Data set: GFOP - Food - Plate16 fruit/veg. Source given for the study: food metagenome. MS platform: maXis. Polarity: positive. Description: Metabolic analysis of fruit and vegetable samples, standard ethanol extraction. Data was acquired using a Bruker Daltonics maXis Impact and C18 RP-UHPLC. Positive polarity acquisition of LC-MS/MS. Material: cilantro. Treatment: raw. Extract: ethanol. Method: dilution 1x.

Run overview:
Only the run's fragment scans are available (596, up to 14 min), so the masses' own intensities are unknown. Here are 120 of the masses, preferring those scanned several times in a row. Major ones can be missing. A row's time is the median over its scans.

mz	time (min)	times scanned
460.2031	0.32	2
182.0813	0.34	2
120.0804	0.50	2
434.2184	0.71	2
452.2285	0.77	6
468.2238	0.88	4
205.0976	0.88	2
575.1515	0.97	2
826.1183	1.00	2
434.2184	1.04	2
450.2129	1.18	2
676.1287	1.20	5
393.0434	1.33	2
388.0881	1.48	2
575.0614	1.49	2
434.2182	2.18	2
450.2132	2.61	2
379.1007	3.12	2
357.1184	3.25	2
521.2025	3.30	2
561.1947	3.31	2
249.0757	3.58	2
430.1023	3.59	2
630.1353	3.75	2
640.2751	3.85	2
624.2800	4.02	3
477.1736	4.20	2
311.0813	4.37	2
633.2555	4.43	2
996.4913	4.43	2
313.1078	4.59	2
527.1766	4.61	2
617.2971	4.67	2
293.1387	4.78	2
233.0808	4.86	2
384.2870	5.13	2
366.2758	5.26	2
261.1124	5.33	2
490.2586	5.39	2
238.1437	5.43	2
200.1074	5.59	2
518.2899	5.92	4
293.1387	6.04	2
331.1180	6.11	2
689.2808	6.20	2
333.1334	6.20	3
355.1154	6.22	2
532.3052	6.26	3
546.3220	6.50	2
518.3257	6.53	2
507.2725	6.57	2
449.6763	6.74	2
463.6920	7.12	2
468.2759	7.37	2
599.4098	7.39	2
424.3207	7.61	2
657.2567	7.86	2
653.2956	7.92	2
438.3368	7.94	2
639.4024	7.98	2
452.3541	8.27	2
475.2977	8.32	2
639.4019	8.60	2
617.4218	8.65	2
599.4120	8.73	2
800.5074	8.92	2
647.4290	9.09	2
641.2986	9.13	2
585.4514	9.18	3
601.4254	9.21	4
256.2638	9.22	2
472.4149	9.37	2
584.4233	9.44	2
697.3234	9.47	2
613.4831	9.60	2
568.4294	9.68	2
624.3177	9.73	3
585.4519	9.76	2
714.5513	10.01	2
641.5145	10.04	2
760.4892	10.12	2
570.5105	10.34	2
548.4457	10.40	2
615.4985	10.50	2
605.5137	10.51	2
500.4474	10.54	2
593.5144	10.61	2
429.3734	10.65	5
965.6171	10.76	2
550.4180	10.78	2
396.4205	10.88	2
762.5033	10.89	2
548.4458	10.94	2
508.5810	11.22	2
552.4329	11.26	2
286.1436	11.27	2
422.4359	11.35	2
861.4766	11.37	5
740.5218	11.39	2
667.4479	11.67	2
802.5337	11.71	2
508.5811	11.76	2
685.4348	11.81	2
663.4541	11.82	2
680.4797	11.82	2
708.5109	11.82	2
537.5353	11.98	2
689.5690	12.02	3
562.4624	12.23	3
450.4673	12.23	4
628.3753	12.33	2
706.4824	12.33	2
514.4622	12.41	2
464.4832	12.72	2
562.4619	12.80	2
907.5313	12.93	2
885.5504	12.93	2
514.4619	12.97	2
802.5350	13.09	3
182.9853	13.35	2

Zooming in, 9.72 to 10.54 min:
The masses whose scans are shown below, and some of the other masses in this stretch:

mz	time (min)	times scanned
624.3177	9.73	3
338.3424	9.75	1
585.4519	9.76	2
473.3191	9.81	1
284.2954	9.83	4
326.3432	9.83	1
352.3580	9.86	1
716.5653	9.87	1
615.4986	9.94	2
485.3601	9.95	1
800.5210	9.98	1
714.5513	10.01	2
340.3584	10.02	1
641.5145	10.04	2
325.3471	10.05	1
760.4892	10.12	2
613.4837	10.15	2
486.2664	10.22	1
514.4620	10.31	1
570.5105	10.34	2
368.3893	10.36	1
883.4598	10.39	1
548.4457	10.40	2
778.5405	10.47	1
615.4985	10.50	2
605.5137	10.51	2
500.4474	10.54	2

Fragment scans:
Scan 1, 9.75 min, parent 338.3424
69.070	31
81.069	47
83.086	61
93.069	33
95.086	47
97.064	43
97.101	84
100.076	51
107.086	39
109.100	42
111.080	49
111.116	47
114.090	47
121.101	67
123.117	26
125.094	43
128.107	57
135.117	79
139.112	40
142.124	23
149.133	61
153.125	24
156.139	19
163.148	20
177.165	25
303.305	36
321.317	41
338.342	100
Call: Ion C22H44NO+, likely [M+H]+ of C22H43NO; structure open. (p = 0.96). Likely class: Fatty Acyls.
Peak assignments: m/z 69.070 C5H9+; m/z 81.069 C6H9+; m/z 83.086 C6H11+; m/z 93.069 C7H9+; m/z 95.086 C7H11+; m/z 97.064 C6H9O+; m/z 97.101 C7H13+; m/z 100.076 C5H10NO+; m/z 107.086 C8H11+; m/z 109.100 C8H13+; m/z 111.080 C7H11O+; m/z 111.116 C8H15+; m/z 121.101 C9H13+; m/z 123.117 C9H15+; m/z 128.107 C7H14NO+; m/z 135.117 C10H15+; m/z 139.112 C9H15O+ (C13H29N lost); m/z 149.133 C11H17+; m/z 156.139 C9H18NO+ (C13H26 lost); m/z 163.148 C12H19+; m/z 303.305 C22H39+ (H2O + NH3 lost); m/z 338.342 C22H44NO+ (precursor)

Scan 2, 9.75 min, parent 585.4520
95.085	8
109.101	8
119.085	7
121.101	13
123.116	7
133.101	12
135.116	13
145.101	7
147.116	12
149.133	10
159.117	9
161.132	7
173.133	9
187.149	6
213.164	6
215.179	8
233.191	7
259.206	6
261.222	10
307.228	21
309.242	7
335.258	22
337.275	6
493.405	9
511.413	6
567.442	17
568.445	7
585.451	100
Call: Best ion formula, uncertain: C37H61O5+.
Peak assignments: m/z 95.085 C7H11+; m/z 109.101 C8H13+; m/z 119.085 C9H11+; m/z 121.101 C9H13+; m/z 123.116 C9H15+; m/z 133.101 C10H13+; m/z 135.116 C10H15+; m/z 145.101 C11H13+; m/z 147.116 C11H15+; m/z 149.133 C11H17+; m/z 159.117 C12H15+; m/z 161.132 C12H17+; m/z 173.133 C13H17+; m/z 187.149 C14H19+; m/z 213.164 C16H21+; m/z 215.179 C16H23+; m/z 259.206 C18H27O+; m/z 261.222 C18H29O+; m/z 309.242 C19H33O3+; m/z 335.258 C21H35O3+; m/z 493.405 C34H53O2+ (C3H8O3 lost); m/z 511.413 C34H55O3+ (C3H6O2 lost); m/z 567.442 C37H59O4+ (H2O lost); m/z 585.451 C37H61O5+ (precursor)

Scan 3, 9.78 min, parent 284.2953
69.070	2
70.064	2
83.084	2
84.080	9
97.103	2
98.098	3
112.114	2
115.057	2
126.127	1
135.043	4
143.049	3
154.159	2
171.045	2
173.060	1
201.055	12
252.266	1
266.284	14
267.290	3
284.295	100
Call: Ion C18H38NO+, likely [M+H]+ of C18H37NO; structure open.

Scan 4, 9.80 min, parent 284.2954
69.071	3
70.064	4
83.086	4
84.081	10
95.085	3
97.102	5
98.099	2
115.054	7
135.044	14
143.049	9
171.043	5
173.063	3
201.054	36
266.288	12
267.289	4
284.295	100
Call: Ion C18H38NO+, likely [M+H]+ of C18H37NO; structure open.

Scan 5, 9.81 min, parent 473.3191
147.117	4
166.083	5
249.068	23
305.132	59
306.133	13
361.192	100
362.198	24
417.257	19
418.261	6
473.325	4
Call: Ion C29H46O3P+, likely [M+H]+ of C29H45O3P; structure open. (p = 0.94). Likely class: Benzene and substituted derivatives.
Candidates for C29H45O3P [M+H]+, with the chance of each: CC(C)(C)c1ccc(OP(C)(=O)Oc2ccc(C(C)(C)C)cc2C(C)(C)C)c(C(C)(C)C)c1 0.25; bis(2,4-ditert-butylphenyl) methyl phosphite, COP(Oc1ccc(C(C)(C)C)cc1C(C)(C)C)Oc1ccc(C(C)(C)C)cc1C(C)(C)C 0.14; Cc1cc(C(C)(C)C)c(OP(O)Oc2ccc(C(C)(C)C)cc2C(C)(C)C)c(C(C)(C)C)c1 0.11; none of these 0.50
Peak assignments: m/z 147.117 C11H15+; m/z 249.068 C13H14O3P+; m/z 361.192 C21H30O3P+ (C8H16 lost)

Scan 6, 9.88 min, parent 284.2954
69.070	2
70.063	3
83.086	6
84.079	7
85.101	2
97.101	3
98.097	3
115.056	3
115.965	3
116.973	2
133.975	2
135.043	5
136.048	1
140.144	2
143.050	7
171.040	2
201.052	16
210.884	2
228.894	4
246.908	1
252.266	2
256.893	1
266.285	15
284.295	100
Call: Ion C18H38NO+, likely [M+H]+ of C18H37NO; structure open.

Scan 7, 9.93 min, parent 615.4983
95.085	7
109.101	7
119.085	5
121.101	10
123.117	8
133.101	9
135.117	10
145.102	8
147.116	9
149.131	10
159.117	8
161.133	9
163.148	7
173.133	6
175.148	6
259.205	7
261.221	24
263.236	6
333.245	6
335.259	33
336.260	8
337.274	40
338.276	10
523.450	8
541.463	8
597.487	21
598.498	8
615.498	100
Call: Best ion formula, uncertain: C39H67O5+.
Peak assignments: m/z 95.085 C7H11+; m/z 109.101 C8H13+; m/z 119.085 C9H11+; m/z 121.101 C9H13+; m/z 123.117 C9H15+; m/z 133.101 C10H13+; m/z 135.117 C10H15+; m/z 145.102 C11H13+; m/z 147.116 C11H15+; m/z 149.131 C11H17+; m/z 159.117 C12H15+; m/z 161.133 C12H17+; m/z 163.148 C12H19+; m/z 173.133 C13H17+; m/z 175.148 C13H19+; m/z 259.205 C18H27O+; m/z 261.221 C18H29O+; m/z 263.236 C18H31O+; m/z 335.259 C21H35O3+; m/z 337.274 C21H37O3+; m/z 523.450 C36H59O2+ (C3H8O3 lost); m/z 541.463 C36H61O3+ (C3H6O2 lost); m/z 597.487 C39H65O4+ (H2O lost); m/z 615.498 C39H67O5+ (precursor)

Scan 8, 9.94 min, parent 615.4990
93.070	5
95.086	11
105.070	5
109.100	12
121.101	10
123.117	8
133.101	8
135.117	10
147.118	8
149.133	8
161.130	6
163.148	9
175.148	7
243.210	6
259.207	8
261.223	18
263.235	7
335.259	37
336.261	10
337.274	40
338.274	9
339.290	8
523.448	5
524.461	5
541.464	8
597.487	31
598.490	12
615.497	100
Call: Best ion formula, uncertain: C39H67O5+.
Peak assignments: m/z 93.070 C7H9+; m/z 95.086 C7H11+; m/z 105.070 C8H9+; m/z 109.100 C8H13+; m/z 121.101 C9H13+; m/z 123.117 C9H15+; m/z 133.101 C10H13+; m/z 135.117 C10H15+; m/z 163.148 C12H19+; m/z 175.148 C13H19+; m/z 243.210 C18H27+; m/z 337.274 C21H37O3+; m/z 339.290 C21H39O3+; m/z 523.448 C36H59O2+ (C3H8O3 lost); m/z 597.487 C39H65O4+ (H2O lost); m/z 615.497 C39H67O5+ (precursor)

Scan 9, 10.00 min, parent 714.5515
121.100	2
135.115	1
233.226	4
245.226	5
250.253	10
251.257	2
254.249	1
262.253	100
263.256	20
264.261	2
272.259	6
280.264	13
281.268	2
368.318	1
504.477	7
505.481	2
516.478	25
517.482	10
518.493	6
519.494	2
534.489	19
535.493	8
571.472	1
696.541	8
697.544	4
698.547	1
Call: Tentatively the lipid HexCer 34:2;O3 (C40H75NO9, [M+H]+). (p = 0.53).
Peak assignments: m/z 245.226 C18H29+; m/z 250.253 C17H32N+; m/z 262.253 C18H32N+; m/z 272.259 C16H34NO2+; m/z 280.264 C18H34NO+; m/z 504.477 C33H62NO2+; m/z 516.478 C34H62NO2+ (C6H14O7 lost); m/z 518.493 C34H64NO2+ (C6H12O7 lost); m/z 534.489 C34H64NO3+ (C6H12O6 lost); m/z 696.541 C40H74NO8+ (H2O lost)

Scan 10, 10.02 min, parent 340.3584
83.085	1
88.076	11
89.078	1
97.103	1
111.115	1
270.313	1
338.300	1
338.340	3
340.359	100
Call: Formula candidates: C22H46NO+, score 0.74. If right, neutral C22H45NO, [M+H]+. If C22H46NO+: fragment formulas: 88.076 C4H10NO+, 83.085 C6H11+.

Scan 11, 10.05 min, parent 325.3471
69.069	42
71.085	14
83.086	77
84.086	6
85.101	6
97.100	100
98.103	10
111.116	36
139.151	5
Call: Fragments with one fitting formula: 111.116 C8H15+, 85.101 C6H13+, 83.086 C6H11+, 71.085 C5H11+.

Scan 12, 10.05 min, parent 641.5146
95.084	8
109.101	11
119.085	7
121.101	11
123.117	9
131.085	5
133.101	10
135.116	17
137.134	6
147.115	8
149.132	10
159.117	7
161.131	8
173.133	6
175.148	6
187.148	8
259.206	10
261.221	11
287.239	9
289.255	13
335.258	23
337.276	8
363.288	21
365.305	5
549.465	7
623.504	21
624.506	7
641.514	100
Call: Ion C41H69O5+, likely [M+H]+ of C41H68O5; structure open. (p = 0.99). Likely class: Glycerolipids.
Peak assignments: m/z 109.101 C8H13+; m/z 119.085 C9H11+; m/z 121.101 C9H13+; m/z 123.117 C9H15+; m/z 131.085 C10H11+; m/z 133.101 C10H13+; m/z 135.116 C10H15+; m/z 149.132 C11H17+; m/z 159.117 C12H15+; m/z 161.131 C12H17+; m/z 173.133 C13H17+; m/z 175.148 C13H19+; m/z 187.148 C14H19+; m/z 261.221 C18H29O+; m/z 335.258 C21H35O3+; m/z 363.288 C23H39O3+; m/z 365.305 C23H41O3+; m/z 549.465 C38H61O2+ (C3H8O3 lost); m/z 623.504 C41H67O4+ (H2O lost); m/z 641.514 C41H69O5+ (precursor)

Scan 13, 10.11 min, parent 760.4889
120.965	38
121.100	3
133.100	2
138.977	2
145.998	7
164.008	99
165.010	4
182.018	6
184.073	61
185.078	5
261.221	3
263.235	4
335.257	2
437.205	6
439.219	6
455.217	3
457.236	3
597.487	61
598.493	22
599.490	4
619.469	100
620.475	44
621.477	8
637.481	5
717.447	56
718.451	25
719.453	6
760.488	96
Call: Ion formula C41H72NNaO8P+; adduct and structure open. (p = 0.98). Likely class: Glycerophospholipids.
Peak assignments: m/z 145.998 C2H6NNaO3P+; m/z 164.008 C2H8NNaO4P+; m/z 182.018 C2H10NNaO5P+; m/z 437.205 C21H35NaO6P+; m/z 597.487 C39H65O4+ (C2H7NNaO4P lost); m/z 717.447 C39H67NaO8P+ (C2H5N lost); m/z 760.488 C41H72NNaO8P+ (precursor)

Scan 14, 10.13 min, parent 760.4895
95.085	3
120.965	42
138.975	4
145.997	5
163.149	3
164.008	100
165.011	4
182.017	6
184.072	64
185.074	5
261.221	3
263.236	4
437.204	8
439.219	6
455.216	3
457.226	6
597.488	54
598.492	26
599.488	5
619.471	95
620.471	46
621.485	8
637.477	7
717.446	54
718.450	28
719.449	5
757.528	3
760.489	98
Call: Ion formula C41H72NNaO8P+; adduct and structure open. (p = 0.98). Likely class: Glycerophospholipids.
Peak assignments: m/z 145.997 C2H6NNaO3P+; m/z 164.008 C2H8NNaO4P+; m/z 437.204 C21H35NaO6P+; m/z 597.488 C39H65O4+ (C2H7NNaO4P lost); m/z 717.446 C39H67NaO8P+ (C2H5N lost); m/z 718.450 C39H68NaO8P+•; m/z 760.489 C41H72NNaO8P+ (precursor)

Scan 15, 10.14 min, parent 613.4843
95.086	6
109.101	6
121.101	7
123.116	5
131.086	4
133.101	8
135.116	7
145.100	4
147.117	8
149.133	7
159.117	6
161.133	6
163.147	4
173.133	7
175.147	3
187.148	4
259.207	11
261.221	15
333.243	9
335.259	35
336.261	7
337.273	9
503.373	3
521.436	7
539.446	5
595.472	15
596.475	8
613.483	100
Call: Ion C39H65O5+, likely [M+H]+ of C39H64O5; structure open. (p = 0.94). Likely class: Glycerolipids.
Peak assignments: m/z 95.086 C7H11+; m/z 109.101 C8H13+; m/z 121.101 C9H13+; m/z 123.116 C9H15+; m/z 133.101 C10H13+; m/z 135.116 C10H15+; m/z 145.100 C11H13+; m/z 147.117 C11H15+; m/z 149.133 C11H17+; m/z 159.117 C12H15+; m/z 161.133 C12H17+; m/z 163.147 C12H19+; m/z 173.133 C13H17+; m/z 187.148 C14H19+; m/z 261.221 C18H29O+; m/z 333.243 C21H33O3+; m/z 335.259 C21H35O3+; m/z 337.273 C21H37O3+; m/z 503.373 C31H51O5+ (C8H14 lost); m/z 521.436 C36H57O2+ (C3H8O3 lost); m/z 539.446 C36H59O3+ (C3H6O2 lost); m/z 595.472 C39H63O4+ (H2O lost); m/z 613.483 C39H65O5+ (precursor)

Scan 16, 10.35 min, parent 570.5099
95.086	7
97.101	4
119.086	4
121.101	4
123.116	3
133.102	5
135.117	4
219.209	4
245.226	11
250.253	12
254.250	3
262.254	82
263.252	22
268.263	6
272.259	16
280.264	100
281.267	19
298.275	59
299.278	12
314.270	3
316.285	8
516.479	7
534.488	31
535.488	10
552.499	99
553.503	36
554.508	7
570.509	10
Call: Ion C34H68NO5+, likely [M+H]+ of C34H67NO5; structure open. (p = 0.99).
Peak assignments: m/z 95.086 C7H11+; m/z 97.101 C7H13+; m/z 119.086 C9H11+; m/z 121.101 C9H13+; m/z 133.102 C10H13+; m/z 245.226 C18H29+; m/z 250.253 C17H32N+; m/z 268.263 C17H34NO+; m/z 272.259 C16H34NO2+; m/z 280.264 C18H34NO+; m/z 316.285 C18H38NO3+; m/z 516.479 C34H62NO2+ (3 H2O lost); m/z 534.488 C34H64NO3+ (2 H2O lost); m/z 552.499 C34H66NO4+ (H2O lost); m/z 570.509 C34H68NO5+ (precursor)

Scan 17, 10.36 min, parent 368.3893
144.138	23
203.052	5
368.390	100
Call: Ion C24H50NO+, likely [M+H]+ of C24H49NO; structure open. This scan alone may not settle the call. (p = 0.79).
Candidates, with the chance of each: N-hexadecyloctanamide, CCCCCCCCCCCCCCCCNC(=O)CCCCCCC as [M+H]+ 0.10; cethexonium, CCCCCCCCCCCCCCCC[N+](C)(C)C1CCCCC1O as [M]+ 0.04; none of these 0.86
Peak assignments: m/z 144.138 C8H18NO+; m/z 368.390 C24H50NO+ (precursor)

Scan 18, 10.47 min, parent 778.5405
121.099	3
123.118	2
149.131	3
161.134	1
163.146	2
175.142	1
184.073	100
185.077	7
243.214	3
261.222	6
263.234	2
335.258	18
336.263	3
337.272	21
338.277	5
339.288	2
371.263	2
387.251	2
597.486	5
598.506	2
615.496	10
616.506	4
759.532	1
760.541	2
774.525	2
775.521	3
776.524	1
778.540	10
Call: Level 3: PC 36:6 | C44H76NO8P | [M+H]+.
Peak assignments: m/z 184.073 C5H15NO4P+; m/z 335.258 C21H35O3+; m/z 337.272 C21H37O3+; m/z 615.496 C39H67O5+ (C5H10NO3P lost); m/z 778.540 C44H77NO8P+ (precursor)

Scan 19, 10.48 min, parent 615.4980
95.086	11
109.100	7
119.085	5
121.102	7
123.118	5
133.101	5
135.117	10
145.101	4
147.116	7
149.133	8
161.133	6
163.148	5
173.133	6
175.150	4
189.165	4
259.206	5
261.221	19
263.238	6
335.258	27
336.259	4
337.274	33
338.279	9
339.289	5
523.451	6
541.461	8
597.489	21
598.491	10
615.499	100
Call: Best ion formula, uncertain: C39H67O5+.
Peak assignments: m/z 95.086 C7H11+; m/z 119.085 C9H11+; m/z 133.101 C10H13+; m/z 135.117 C10H15+; m/z 145.101 C11H13+; m/z 147.116 C11H15+; m/z 149.133 C11H17+; m/z 163.148 C12H19+; m/z 173.133 C13H17+; m/z 259.206 C18H27O+; m/z 261.221 C18H29O+; m/z 335.258 C21H35O3+; m/z 337.274 C21H37O3+; m/z 339.289 C21H39O3+; m/z 523.451 C36H59O2+ (C3H8O3 lost); m/z 541.461 C36H61O3+ (C3H6O2 lost); m/z 597.489 C39H65O4+ (H2O lost); m/z 615.499 C39H67O5+ (precursor)

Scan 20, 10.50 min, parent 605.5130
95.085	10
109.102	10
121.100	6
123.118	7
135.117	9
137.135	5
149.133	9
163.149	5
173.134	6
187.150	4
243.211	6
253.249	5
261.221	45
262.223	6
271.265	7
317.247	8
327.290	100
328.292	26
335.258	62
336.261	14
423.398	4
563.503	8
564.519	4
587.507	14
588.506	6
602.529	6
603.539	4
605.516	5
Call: Ion C38H69O5+, likely [M+H]+ of C38H68O5; structure open. (p = 0.99). Likely class: Glycerolipids.
Peak assignments: m/z 95.085 C7H11+; m/z 109.102 C8H13+; m/z 121.100 C9H13+; m/z 135.117 C10H15+; m/z 243.211 C18H27+; m/z 261.221 C18H29O+; m/z 317.247 C21H33O2+; m/z 327.290 C20H39O3+; m/z 335.258 C21H35O3+; m/z 563.503 C36H67O4+ (C2H2O lost); m/z 605.516 C38H69O5+ (precursor)

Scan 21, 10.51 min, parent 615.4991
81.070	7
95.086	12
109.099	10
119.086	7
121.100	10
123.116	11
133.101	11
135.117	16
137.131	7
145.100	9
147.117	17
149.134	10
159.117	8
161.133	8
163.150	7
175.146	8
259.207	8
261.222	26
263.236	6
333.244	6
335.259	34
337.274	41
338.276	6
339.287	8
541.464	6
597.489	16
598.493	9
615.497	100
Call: Best ion formula, uncertain: C39H67O5+.
Peak assignments: m/z 81.070 C6H9+; m/z 95.086 C7H11+; m/z 119.086 C9H11+; m/z 121.100 C9H13+; m/z 123.116 C9H15+; m/z 133.101 C10H13+; m/z 135.117 C10H15+; m/z 137.131 C10H17+; m/z 145.100 C11H13+; m/z 147.117 C11H15+; m/z 159.117 C12H15+; m/z 161.133 C12H17+; m/z 263.236 C18H31O+; m/z 335.259 C21H35O3+; m/z 337.274 C21H37O3+; m/z 339.287 C21H39O3+; m/z 598.493 C39H66O4+•; m/z 615.497 C39H67O5+ (precursor)

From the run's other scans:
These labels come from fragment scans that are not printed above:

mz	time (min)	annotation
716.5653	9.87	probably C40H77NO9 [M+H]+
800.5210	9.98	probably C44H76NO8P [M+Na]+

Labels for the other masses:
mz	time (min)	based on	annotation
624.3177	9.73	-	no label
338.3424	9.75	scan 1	probably C22H43NO [M+H]+
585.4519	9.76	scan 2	tentatively C37H61O5+
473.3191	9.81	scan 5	probably C29H45O3P [M+H]+
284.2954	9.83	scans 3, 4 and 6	probably C18H37NO [M+H]+
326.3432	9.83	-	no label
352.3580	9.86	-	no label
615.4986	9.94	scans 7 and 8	tentatively C39H67O5+
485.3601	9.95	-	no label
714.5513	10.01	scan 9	tentatively HexCer 34:2;O3, C40H75NO9 [M+H]+
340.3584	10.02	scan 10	no label
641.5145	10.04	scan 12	probably C41H68O5 [M+H]+
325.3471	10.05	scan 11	no label
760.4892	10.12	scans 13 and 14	C41H72NNaO8P+
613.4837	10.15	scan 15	probably C39H64O5 [M+H]+
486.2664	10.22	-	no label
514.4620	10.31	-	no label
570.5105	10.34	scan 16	probably C34H67NO5 [M+H]+
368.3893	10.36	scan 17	probably C24H49NO [M+H]+
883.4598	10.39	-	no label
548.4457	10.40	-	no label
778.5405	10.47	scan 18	PC 36:6, C44H76NO8P [M+H]+
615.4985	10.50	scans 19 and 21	tentatively C39H67O5+
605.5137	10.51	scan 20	probably C38H68O5 [M+H]+
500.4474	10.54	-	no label